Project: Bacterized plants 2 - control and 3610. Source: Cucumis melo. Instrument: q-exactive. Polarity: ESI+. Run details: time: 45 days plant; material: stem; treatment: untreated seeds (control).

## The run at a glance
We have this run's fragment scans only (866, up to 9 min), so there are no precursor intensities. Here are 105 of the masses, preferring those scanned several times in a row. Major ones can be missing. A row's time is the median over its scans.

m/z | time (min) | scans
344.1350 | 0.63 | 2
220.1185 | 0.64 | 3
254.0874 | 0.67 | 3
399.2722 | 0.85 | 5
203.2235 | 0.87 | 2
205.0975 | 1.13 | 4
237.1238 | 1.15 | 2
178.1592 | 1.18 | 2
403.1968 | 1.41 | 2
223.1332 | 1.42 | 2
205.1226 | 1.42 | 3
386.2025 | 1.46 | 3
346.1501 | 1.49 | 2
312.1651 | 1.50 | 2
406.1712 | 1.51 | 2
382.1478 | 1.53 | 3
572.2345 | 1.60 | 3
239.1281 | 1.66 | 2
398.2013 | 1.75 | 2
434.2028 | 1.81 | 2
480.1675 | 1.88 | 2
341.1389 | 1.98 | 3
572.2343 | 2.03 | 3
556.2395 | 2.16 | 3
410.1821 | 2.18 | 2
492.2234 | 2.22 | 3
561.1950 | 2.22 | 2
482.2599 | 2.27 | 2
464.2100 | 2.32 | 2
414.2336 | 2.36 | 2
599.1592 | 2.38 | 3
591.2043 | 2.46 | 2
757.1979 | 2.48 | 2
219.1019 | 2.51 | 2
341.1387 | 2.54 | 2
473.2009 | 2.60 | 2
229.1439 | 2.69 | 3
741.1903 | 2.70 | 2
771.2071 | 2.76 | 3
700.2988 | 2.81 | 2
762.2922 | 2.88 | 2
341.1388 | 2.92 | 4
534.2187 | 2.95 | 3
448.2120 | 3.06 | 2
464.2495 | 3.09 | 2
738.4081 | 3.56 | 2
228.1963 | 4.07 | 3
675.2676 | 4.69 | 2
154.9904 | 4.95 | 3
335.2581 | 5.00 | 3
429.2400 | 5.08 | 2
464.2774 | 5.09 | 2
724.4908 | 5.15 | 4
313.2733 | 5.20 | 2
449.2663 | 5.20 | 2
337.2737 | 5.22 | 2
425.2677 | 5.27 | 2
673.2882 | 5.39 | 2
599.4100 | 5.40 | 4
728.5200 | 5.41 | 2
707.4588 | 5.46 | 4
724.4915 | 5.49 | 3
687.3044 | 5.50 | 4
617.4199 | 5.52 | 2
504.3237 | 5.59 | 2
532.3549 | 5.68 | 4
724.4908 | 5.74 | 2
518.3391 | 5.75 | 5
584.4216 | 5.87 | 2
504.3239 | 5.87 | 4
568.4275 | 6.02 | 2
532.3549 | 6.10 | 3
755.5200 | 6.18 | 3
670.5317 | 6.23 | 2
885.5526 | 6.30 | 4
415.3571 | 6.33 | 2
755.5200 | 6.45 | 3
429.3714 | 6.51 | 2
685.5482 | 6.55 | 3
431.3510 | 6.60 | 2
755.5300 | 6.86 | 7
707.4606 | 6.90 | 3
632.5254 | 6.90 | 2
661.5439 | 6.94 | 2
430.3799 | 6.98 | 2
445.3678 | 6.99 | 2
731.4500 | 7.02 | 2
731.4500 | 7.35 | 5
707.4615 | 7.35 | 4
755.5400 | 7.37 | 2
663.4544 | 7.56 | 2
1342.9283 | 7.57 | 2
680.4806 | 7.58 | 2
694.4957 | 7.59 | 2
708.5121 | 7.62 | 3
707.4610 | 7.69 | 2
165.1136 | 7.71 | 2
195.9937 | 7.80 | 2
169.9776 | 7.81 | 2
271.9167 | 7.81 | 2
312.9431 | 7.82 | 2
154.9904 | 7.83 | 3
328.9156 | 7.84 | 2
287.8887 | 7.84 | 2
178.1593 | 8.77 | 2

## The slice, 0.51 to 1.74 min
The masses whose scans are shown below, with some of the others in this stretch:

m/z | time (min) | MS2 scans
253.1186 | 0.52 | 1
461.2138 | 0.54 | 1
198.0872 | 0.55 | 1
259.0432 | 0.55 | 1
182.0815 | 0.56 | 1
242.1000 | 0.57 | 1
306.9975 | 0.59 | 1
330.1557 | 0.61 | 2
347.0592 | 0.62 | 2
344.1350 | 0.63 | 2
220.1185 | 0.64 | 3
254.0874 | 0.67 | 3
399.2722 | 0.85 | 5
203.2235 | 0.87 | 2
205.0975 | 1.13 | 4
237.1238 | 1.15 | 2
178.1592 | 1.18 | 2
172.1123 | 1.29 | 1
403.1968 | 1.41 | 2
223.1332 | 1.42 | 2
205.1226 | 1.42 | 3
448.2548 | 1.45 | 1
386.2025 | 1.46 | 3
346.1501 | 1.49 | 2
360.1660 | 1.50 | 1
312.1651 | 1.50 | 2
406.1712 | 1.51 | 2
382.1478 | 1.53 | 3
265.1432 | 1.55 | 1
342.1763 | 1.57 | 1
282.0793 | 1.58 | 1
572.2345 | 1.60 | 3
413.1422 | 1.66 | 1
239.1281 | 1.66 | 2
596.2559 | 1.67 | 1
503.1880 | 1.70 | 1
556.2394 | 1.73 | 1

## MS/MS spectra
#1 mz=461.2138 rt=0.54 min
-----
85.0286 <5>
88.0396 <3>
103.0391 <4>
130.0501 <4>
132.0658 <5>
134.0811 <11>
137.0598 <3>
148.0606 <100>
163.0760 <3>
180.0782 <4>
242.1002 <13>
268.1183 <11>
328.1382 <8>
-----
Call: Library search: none. Candidate ion formulas, none certain: C20H33N2O10+, score 0.70. If C20H33N2O10+: peaks explained: 328.1382 C15H22NO7+, 268.1183 C13H18NO5+, 148.0606 C5H10NO4+, 134.0811 C5H12NO3+, 132.0658 C5H10NO3+, 130.0501 C5H8NO3+, 85.0286 C4H5O2+.

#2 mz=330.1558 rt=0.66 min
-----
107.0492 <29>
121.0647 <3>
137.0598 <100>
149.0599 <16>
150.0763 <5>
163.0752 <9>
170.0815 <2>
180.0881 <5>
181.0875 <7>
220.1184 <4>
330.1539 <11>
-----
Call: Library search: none. Candidate ion formulas, none certain: C15H24NO7+, score 0.45. Fragments with one fitting formula: 150.0763 C5H12NO4+, 107.0492 C7H7O+.

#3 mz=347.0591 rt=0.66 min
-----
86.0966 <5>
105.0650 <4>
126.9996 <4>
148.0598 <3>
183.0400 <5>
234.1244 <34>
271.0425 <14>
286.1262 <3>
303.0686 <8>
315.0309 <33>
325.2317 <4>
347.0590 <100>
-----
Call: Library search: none. No formula scored well. Neutral losses: CO2 to 303.0686. Fragments with one fitting formula: 86.0966 C5H12N+. Possible markers: 86.0966 (leucine or isoleucine immonium).

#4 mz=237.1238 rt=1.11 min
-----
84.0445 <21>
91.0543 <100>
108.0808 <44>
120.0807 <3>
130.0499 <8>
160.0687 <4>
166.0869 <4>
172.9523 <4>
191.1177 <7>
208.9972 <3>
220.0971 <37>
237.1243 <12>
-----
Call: Ion C12H17N2O3+, likely [M+H]+ of C12H16N2O3; structure open. (p = 0.99).
Assigned peaks:
- 84.0445 = C4H6NO+
- 91.0543 = C7H7+
- 108.0808 = C7H10N+
- 130.0499 = C5H8NO3+
- 191.1177 = C11H15N2O+ loss of CH2O2
- 220.0971 = C12H14NO3+ loss of NH3
- 237.1243 = precursor
Candidates for C12H16N2O3 [M+H]+, with the chance of each:
- 2-amino-5-(benzylamino)-5-oxopentanoic acid, NC(CCC(=O)NCc1ccccc1)C(=O)O (in silico): 0.22
- none of these: 0.78

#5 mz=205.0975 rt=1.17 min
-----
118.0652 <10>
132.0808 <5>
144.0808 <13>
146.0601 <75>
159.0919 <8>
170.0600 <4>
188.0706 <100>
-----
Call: [M+H]+ of Tryptophan (C11H12N2O2); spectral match. c1cccc2c(CC(N)C(=O)O)c[nH]c12 The isomer O=C(O)CNCc1c[nH]c2ccccc12 fits about as well.
Assigned peaks:
- 118.0652 = C8H8N+ loss of C3H5NO2
- 132.0808 = C9H10N+ loss of C2H3NO2
- 144.0808 = C10H10N+ loss of CH3NO2
- 146.0601 = C9H8NO+ loss of C2H5NO
- 159.0919 = C10H11N2+ loss of CH2O2
- 170.0600 = C11H8NO+ loss of H2O + NH3
- 188.0706 = C11H10NO2+ loss of NH3

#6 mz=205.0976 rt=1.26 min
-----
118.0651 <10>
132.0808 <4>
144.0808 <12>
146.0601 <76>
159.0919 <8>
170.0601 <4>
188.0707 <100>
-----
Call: [M+H]+, C11H12N2O2, NC(Cc1c[nH]c2ccccc12)C(=O)O, Tryptophan [level 2] The isomer O=C(O)CNCc1c[nH]c2ccccc12 fits about as well.
Assigned peaks:
- 118.0651 = C8H8N+ loss of C3H5NO2
- 132.0808 = C9H10N+ loss of C2H3NO2
- 144.0808 = C10H10N+ loss of CH3NO2
- 146.0601 = C9H8NO+ loss of C2H5NO
- 159.0919 = C10H11N2+ loss of CH2O2
- 170.0601 = C11H8NO+ loss of H2O + NH3
- 188.0707 = C11H10NO2+ loss of NH3

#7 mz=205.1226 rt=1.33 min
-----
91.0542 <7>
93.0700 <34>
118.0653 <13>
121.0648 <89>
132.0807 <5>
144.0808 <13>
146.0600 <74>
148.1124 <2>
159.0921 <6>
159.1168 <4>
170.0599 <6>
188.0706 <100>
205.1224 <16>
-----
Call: Composition C13H17O2+; not identified further. This scan alone may not settle the call. Much of the strong signal is not assigned to this ion.

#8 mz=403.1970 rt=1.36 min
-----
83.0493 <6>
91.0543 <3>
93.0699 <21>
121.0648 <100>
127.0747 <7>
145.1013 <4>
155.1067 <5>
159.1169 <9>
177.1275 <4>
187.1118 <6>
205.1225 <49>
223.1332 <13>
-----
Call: Ion C19H31O9+, likely [M+H]+ of C19H30O9; structure open. (p = 0.84).
Assigned peaks:
- 83.0493 = C5H7O+
- 93.0699 = C7H9+
- 121.0648 = C8H9O+
- 127.0747 = C7H11O2+
- 155.1067 = C9H15O2+
- 159.1169 = C12H15+
- 187.1118 = C13H15O+
- 205.1225 = C13H17O2+
- 223.1332 = C13H19O3+

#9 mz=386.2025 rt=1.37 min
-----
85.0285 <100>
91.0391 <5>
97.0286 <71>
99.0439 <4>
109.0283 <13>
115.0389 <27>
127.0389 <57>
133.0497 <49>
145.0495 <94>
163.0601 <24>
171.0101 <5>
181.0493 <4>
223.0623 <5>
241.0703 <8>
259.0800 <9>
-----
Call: Ion C15H32NO10+, likely [M+NH4]+ of C15H28O10; structure open. (p = 1.00).
Assigned peaks:
- 85.0285 = C4H5O2+
- 91.0391 = C3H7O3+
- 97.0286 = C5H5O2+
- 99.0439 = C5H7O2+
- 109.0283 = C6H5O2+
- 115.0389 = C5H7O3+
- 127.0389 = C6H7O3+
- 133.0497 = C5H9O4+
- 145.0495 = C6H9O4+
- 163.0601 = C6H11O5+
Candidates for C15H28O10 [M+NH4]+, with the chance of each:
- CCCCOC1OC(COC2OCC(O)C(O)C2O)C(O)C(O)C1O (in silico): 0.07
- CCC(C)OC1OC(COC2OCC(O)C(O)C2O)C(O)C(O)C1O (in silico): 0.05
- CC(C)COC1OC(COC2OCC(O)C(O)C2O)C(O)C(O)C1O (in silico): 0.04
- none of these: 0.84

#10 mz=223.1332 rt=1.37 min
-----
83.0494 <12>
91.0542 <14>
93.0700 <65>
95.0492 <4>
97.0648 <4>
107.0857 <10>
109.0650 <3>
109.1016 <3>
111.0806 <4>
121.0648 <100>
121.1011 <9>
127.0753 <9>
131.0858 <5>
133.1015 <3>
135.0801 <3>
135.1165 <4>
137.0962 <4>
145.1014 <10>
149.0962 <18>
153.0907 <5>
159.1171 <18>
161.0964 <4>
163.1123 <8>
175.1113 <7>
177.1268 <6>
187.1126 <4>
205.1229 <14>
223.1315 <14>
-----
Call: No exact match. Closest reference: a known compound, CC(=O)CCCCC(=O)CCCCC(=O)O ([M+H-H2O]+ 211.1329), shifted by +12.0000 (+C). 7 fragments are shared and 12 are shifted. That gives C13H19O3+. The link is tentative.
Assigned peaks:
- 83.0494 = C5H7O+
- 91.0542 = C7H7+
- 93.0700 = C7H9+
- 95.0492 = C6H7O+
- 97.0648 = C6H9O+
- 107.0857 = C8H11+
- 109.0650 = C7H9O+
- 111.0806 = C7H11O+
- 121.0648 = C8H9O+
- 121.1011 = C9H13+
- 127.0753 = C7H11O2+ loss of C6H8O
- 131.0858 = C10H11+ loss of C3H8O3
- 133.1015 = C10H13+ loss of C3H6O3
- 135.0801 = C9H11O+ loss of C4H8O2
- 145.1014 = C11H13+ loss of C2H6O3
- 153.0907 = C9H13O2+ loss of C4H6O
- 159.1171 = C12H15+ loss of CH2O2 + H2O
- 163.1123 = C11H15O+ loss of C2H4O2
- 175.1113 = C12H15O+ loss of CH4O2
- 177.1268 = C12H17O+ loss of CH2O2
- 187.1126 = C13H15O+ loss of 2 H2O
- 205.1229 = C13H17O2+ loss of H2O
- 223.1315 = precursor

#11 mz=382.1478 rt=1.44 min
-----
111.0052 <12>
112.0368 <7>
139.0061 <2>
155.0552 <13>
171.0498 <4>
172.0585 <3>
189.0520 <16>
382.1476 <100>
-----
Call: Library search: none. Candidate ion formulas, none certain: C16H25NNaO8+, score 0.66. The first would be C16H25NO8 as [M+Na]+. If C16H25NNaO8+: assigned ions: 189.0520 C9H10NaO3+, 172.0585 C5H11NNaO4+, 171.0498 C4H11O7+, 155.0552 C4H11O6+, 112.0368 C3H7NNaO2+, 111.0052 C3H4NaO3+.

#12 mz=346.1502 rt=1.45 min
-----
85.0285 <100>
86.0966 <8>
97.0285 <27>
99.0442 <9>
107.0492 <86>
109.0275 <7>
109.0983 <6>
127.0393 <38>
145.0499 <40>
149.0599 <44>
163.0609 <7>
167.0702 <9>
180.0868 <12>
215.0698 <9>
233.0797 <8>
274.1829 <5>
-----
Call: Composition C15H24NO8+; not identified further. (p = 1.00).
Assigned peaks:
- 85.0285 = C4H5O2+
- 97.0285 = C5H5O2+
- 99.0442 = C5H7O2+
- 107.0492 = C7H7O+
- 109.0275 = C6H5O2+
- 127.0393 = C6H7O3+
- 145.0499 = C6H9O4+
- 149.0599 = C9H9O2+
- 163.0609 = C6H11O5+
- 167.0702 = C9H11O3+
- 180.0868 = C6H14NO5+
- 215.0698 = C13H11O3+

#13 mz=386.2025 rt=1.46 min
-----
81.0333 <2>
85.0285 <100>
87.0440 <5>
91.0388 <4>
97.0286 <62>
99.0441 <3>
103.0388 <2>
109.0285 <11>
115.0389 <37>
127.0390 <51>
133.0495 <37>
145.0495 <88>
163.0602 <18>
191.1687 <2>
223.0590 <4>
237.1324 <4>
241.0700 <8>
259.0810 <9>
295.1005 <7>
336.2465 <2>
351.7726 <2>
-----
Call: Ion C15H32NO10+, likely [M+NH4]+ of C15H28O10; structure open. (p = 1.00).
Assigned peaks:
- 85.0285 = C4H5O2+
- 87.0440 = C4H7O2+
- 91.0388 = C3H7O3+
- 97.0286 = C5H5O2+
- 109.0285 = C6H5O2+
- 115.0389 = C5H7O3+
- 127.0390 = C6H7O3+
- 133.0495 = C5H9O4+
- 145.0495 = C6H9O4+
- 163.0602 = C6H11O5+
Candidates for C15H28O10 [M+NH4]+, with the chance of each:
- CCCCOC1OC(COC2OCC(O)C(O)C2O)C(O)C(O)C1O (in silico): 0.07
- CCC(C)OC1OC(COC2OCC(O)C(O)C2O)C(O)C(O)C1O (in silico): 0.05
- CC(C)COC1OC(COC2OCC(O)C(O)C2O)C(O)C(O)C1O (in silico): 0.04
- none of these: 0.84

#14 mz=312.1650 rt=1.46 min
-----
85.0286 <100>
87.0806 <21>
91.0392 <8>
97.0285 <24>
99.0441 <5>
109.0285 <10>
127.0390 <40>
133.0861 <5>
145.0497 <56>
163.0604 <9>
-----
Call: Ion C12H26NO8+, likely [M+NH4]+ of C12H22O8; structure open. (p = 1.00).
Assigned peaks:
- 85.0286 = C4H5O2+
- 87.0806 = C5H11O+
- 91.0392 = C3H7O3+
- 97.0285 = C5H5O2+
- 99.0441 = C5H7O2+
- 109.0285 = C6H5O2+
- 127.0390 = C6H7O3+
- 133.0861 = C6H13O3+
- 145.0497 = C6H9O4+
- 163.0604 = C6H11O5+

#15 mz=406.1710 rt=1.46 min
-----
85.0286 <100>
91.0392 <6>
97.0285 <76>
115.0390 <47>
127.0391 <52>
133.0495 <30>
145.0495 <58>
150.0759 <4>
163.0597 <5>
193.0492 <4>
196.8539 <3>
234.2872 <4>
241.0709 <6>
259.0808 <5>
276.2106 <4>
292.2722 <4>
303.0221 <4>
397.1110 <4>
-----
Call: Ion C17H28NO10+, likely [M+NH4]+ of C17H24O10; structure open. (p = 0.99).
Assigned peaks:
- 85.0286 = C4H5O2+
- 91.0392 = C3H7O3+
- 97.0285 = C5H5O2+
- 115.0390 = C5H7O3+
- 127.0391 = C6H7O3+
- 133.0495 = C5H9O4+
- 145.0495 = C6H9O4+
- 150.0759 = C5H12NO4+
- 163.0597 = C6H11O5+
- 193.0492 = C10H9O4+
- 241.0709 = C11H13O6+
- 259.0808 = C11H15O7+
Candidates for C17H24O10 [M+NH4]+, with the chance of each:
- OC1COC(OCC2OC(Oc3ccccc3)C(O)C(O)C2O)C(O)C1O: 0.43
- OCC1OC(OCC2OC(Oc3ccccc3)C(O)C(O)C2O)C(O)C1O: 0.22
- OCC1(O)COC(OCC2OC(Oc3ccccc3)C(O)C(O)C2O)C1O: 0.04
- none of these: 0.31

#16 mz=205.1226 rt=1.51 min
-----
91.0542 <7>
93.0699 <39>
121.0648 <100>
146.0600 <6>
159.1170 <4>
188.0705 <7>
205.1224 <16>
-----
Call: Composition C13H17O2+; not identified further. (p = 1.00).
Assigned peaks:
- 91.0542 = C7H7+
- 93.0699 = C7H9+
- 121.0648 = C8H9O+ loss of C5H8O
- 159.1170 = C12H15+ loss of CH2O2
- 205.1224 = precursor

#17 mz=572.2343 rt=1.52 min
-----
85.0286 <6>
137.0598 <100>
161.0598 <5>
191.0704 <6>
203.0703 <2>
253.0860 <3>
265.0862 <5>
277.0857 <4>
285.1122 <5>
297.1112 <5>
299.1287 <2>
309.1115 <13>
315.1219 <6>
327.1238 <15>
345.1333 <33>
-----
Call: Ion C26H38NO13+, likely [M+NH4]+ of C26H34O13; structure open. (p = 1.00).
Assigned peaks:
- 85.0286 = C4H5O2+
- 137.0598 = C8H9O2+
- 161.0598 = C10H9O2+
- 191.0704 = C11H11O3+
- 265.0862 = C17H13O3+
- 277.0857 = C18H13O3+
- 285.1122 = C17H17O4+
- 297.1112 = C18H17O4+
- 309.1115 = C19H17O4+
- 315.1219 = C18H19O5+
- 345.1333 = C19H21O6+
Candidates for C26H34O13 [M+NH4]+, with the chance of each:
- COc1cc(C2OCC(O)(Cc3ccc(OC4OC(CO)C(O)C(O)C4O)c(OC)c3)C2(O)CO)ccc1O: 0.06
- COc1cc(CC2(O)COC(c3ccc(OC4OC(CO)C(O)C(O)C4O)c(OC)c3)C2(O)CO)ccc1O: 0.04
- none of these: 0.90

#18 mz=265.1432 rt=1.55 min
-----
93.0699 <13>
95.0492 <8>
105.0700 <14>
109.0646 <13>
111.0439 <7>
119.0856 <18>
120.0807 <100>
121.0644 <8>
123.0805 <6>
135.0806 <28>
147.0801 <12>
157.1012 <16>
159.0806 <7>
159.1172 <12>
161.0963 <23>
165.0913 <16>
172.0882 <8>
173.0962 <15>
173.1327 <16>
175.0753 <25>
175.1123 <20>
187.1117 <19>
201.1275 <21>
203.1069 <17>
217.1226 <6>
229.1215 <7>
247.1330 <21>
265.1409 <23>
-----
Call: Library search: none. No formula scored well. Neutral losses: H2O to 247.1330, CH2O2 + H2O to 201.1275, C6H10O4 to 119.0856. Fragments with one fitting formula: 173.1327 C13H17+, 159.1172 C12H15+, 157.1012 C12H13+, 135.0806 C9H11O+, 123.0805 C8H11O+, 120.0807 C8H10N+, 119.0856 C9H11+, 111.0439 C6H7O2+, 109.0646 C7H9O+, 105.0700 C8H9+, 95.0492 C6H7O+, 93.0699 C7H9+. Possible markers: 120.0807 (phenylalanine immonium).

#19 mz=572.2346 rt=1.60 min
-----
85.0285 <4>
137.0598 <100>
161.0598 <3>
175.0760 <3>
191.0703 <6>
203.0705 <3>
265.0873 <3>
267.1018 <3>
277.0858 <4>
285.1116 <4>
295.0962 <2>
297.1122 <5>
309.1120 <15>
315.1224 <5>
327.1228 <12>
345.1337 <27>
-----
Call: Ion C26H38NO13+, likely [M+NH4]+ of C26H34O13; structure open. (p = 1.00).
Assigned peaks:
- 85.0285 = C4H5O2+
- 137.0598 = C8H9O2+
- 191.0703 = C11H11O3+
- 277.0858 = C18H13O3+
- 285.1116 = C17H17O4+
- 297.1122 = C18H17O4+
- 309.1120 = C19H17O4+
- 315.1224 = C18H19O5+
- 345.1337 = C19H21O6+
Candidates for C26H34O13 [M+NH4]+, with the chance of each:
- COc1cc(C2OCC(O)(Cc3ccc(OC4OC(CO)C(O)C(O)C4O)c(OC)c3)C2(O)CO)ccc1O: 0.06
- COc1cc(CC2(O)COC(c3ccc(OC4OC(CO)C(O)C(O)C4O)c(OC)c3)C2(O)CO)ccc1O: 0.04
- none of these: 0.90

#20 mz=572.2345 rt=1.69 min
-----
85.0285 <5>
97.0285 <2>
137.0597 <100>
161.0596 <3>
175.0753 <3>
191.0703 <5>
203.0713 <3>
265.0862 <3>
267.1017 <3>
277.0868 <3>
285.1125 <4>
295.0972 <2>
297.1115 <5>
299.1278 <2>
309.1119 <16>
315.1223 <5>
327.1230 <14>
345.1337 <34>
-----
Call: Ion C26H38NO13+, likely [M+NH4]+ of C26H34O13; structure open. (p = 1.00).
Assigned peaks:
- 85.0285 = C4H5O2+
- 137.0597 = C8H9O2+
- 191.0703 = C11H11O3+
- 297.1115 = C18H17O4+
- 309.1119 = C19H17O4+
- 315.1223 = C18H19O5+
- 345.1337 = C19H21O6+
Candidates for C26H34O13 [M+NH4]+, with the chance of each:
- COc1cc(C2OCC(O)(Cc3ccc(OC4OC(CO)C(O)C(O)C4O)c(OC)c3)C2(O)CO)ccc1O: 0.06
- COc1cc(CC2(O)COC(c3ccc(OC4OC(CO)C(O)C(O)C4O)c(OC)c3)C2(O)CO)ccc1O: 0.04
- none of these: 0.90

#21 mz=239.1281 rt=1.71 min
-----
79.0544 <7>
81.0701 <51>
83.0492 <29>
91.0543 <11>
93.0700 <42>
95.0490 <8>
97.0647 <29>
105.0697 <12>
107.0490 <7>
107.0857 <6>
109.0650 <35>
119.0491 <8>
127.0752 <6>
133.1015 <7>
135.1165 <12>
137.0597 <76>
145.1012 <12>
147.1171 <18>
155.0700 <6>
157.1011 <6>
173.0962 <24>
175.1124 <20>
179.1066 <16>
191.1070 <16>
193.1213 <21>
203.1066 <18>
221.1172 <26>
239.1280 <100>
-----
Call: Ion C13H19O4+, likely [M+H]+ of C13H18O4; structure open. (p = 0.76).
Assigned peaks:
- 79.0544 = C6H7+
- 81.0701 = C6H9+
- 83.0492 = C5H7O+
- 91.0543 = C7H7+
- 93.0700 = C7H9+
- 95.0490 = C6H7O+
- 97.0647 = C6H9O+
- 105.0697 = C8H9+
- 107.0490 = C7H7O+
- 107.0857 = C8H11+
- 109.0650 = C7H9O+
- 119.0491 = C8H7O+
- 127.0752 = C7H11O2+
- 133.1015 = C10H13+
- 135.1165 = C10H15+
- 137.0597 = C8H9O2+
- 145.1012 = C11H13+ loss of C2H6O4
- 147.1171 = C11H15+ loss of C2H4O4
- 155.0700 = C8H11O3+ loss of C5H8O
- 157.1011 = C12H13+
- 173.0962 = C12H13O+
- 175.1124 = C12H15O+ loss of CH2O2 + H2O
- 179.1066 = C11H15O2+ loss of C2H4O2
- 191.1070 = C12H15O2+ loss of CH4O2
- 203.1066 = C13H15O2+ loss of 2 H2O
- 221.1172 = C13H17O3+ loss of H2O
- 239.1280 = precursor

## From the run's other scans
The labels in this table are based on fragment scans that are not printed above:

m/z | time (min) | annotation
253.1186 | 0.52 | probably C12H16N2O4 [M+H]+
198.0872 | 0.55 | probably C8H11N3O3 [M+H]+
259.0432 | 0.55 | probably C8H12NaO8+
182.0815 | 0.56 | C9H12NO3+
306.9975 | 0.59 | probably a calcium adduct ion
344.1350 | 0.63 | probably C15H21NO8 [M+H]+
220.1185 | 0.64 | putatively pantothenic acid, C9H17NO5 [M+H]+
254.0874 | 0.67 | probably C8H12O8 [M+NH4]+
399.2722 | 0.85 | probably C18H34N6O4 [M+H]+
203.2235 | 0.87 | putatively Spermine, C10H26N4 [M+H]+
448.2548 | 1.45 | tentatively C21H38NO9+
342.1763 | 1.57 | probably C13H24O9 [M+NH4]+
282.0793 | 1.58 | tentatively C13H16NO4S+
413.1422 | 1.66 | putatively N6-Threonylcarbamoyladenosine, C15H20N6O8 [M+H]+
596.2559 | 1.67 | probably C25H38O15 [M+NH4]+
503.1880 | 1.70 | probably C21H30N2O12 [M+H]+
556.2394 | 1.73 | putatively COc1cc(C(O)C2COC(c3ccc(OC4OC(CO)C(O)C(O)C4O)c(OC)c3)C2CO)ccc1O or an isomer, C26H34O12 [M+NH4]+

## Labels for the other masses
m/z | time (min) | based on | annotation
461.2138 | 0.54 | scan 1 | unassigned
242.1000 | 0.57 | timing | probably [M+Na]+ of the molecule that gives 220.1185 (putatively pantothenic acid)
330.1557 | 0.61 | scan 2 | unassigned
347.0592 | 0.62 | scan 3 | unassigned
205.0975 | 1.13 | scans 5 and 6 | putatively Tryptophan or an isomer, C11H12N2O2 [M+H]+
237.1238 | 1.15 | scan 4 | probably C12H16N2O3 [M+H]+
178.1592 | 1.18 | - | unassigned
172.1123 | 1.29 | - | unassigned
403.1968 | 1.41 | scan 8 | probably C19H30O9 [M+H]+
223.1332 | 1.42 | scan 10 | C13H19O3+
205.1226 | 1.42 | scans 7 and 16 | probably C13H17O2+ (the spectrum may be mixed)
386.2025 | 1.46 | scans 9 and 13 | probably C15H28O10 [M+NH4]+
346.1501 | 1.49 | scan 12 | C15H24NO8+
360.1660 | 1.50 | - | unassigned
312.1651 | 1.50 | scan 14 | probably C12H22O8 [M+NH4]+
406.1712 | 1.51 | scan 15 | probably C17H24O10 [M+NH4]+
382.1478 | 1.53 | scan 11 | unassigned
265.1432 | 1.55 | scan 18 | unassigned
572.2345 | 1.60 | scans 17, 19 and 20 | probably C26H34O13 [M+NH4]+
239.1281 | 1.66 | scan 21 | probably C13H18O4 [M+H]+

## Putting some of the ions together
- At 0.64 min, 2 masses probably come from one molecule, putatively pantothenic acid (C9H17NO5): 220.1185 [M+H]+ and 242.1000 [M+Na]+.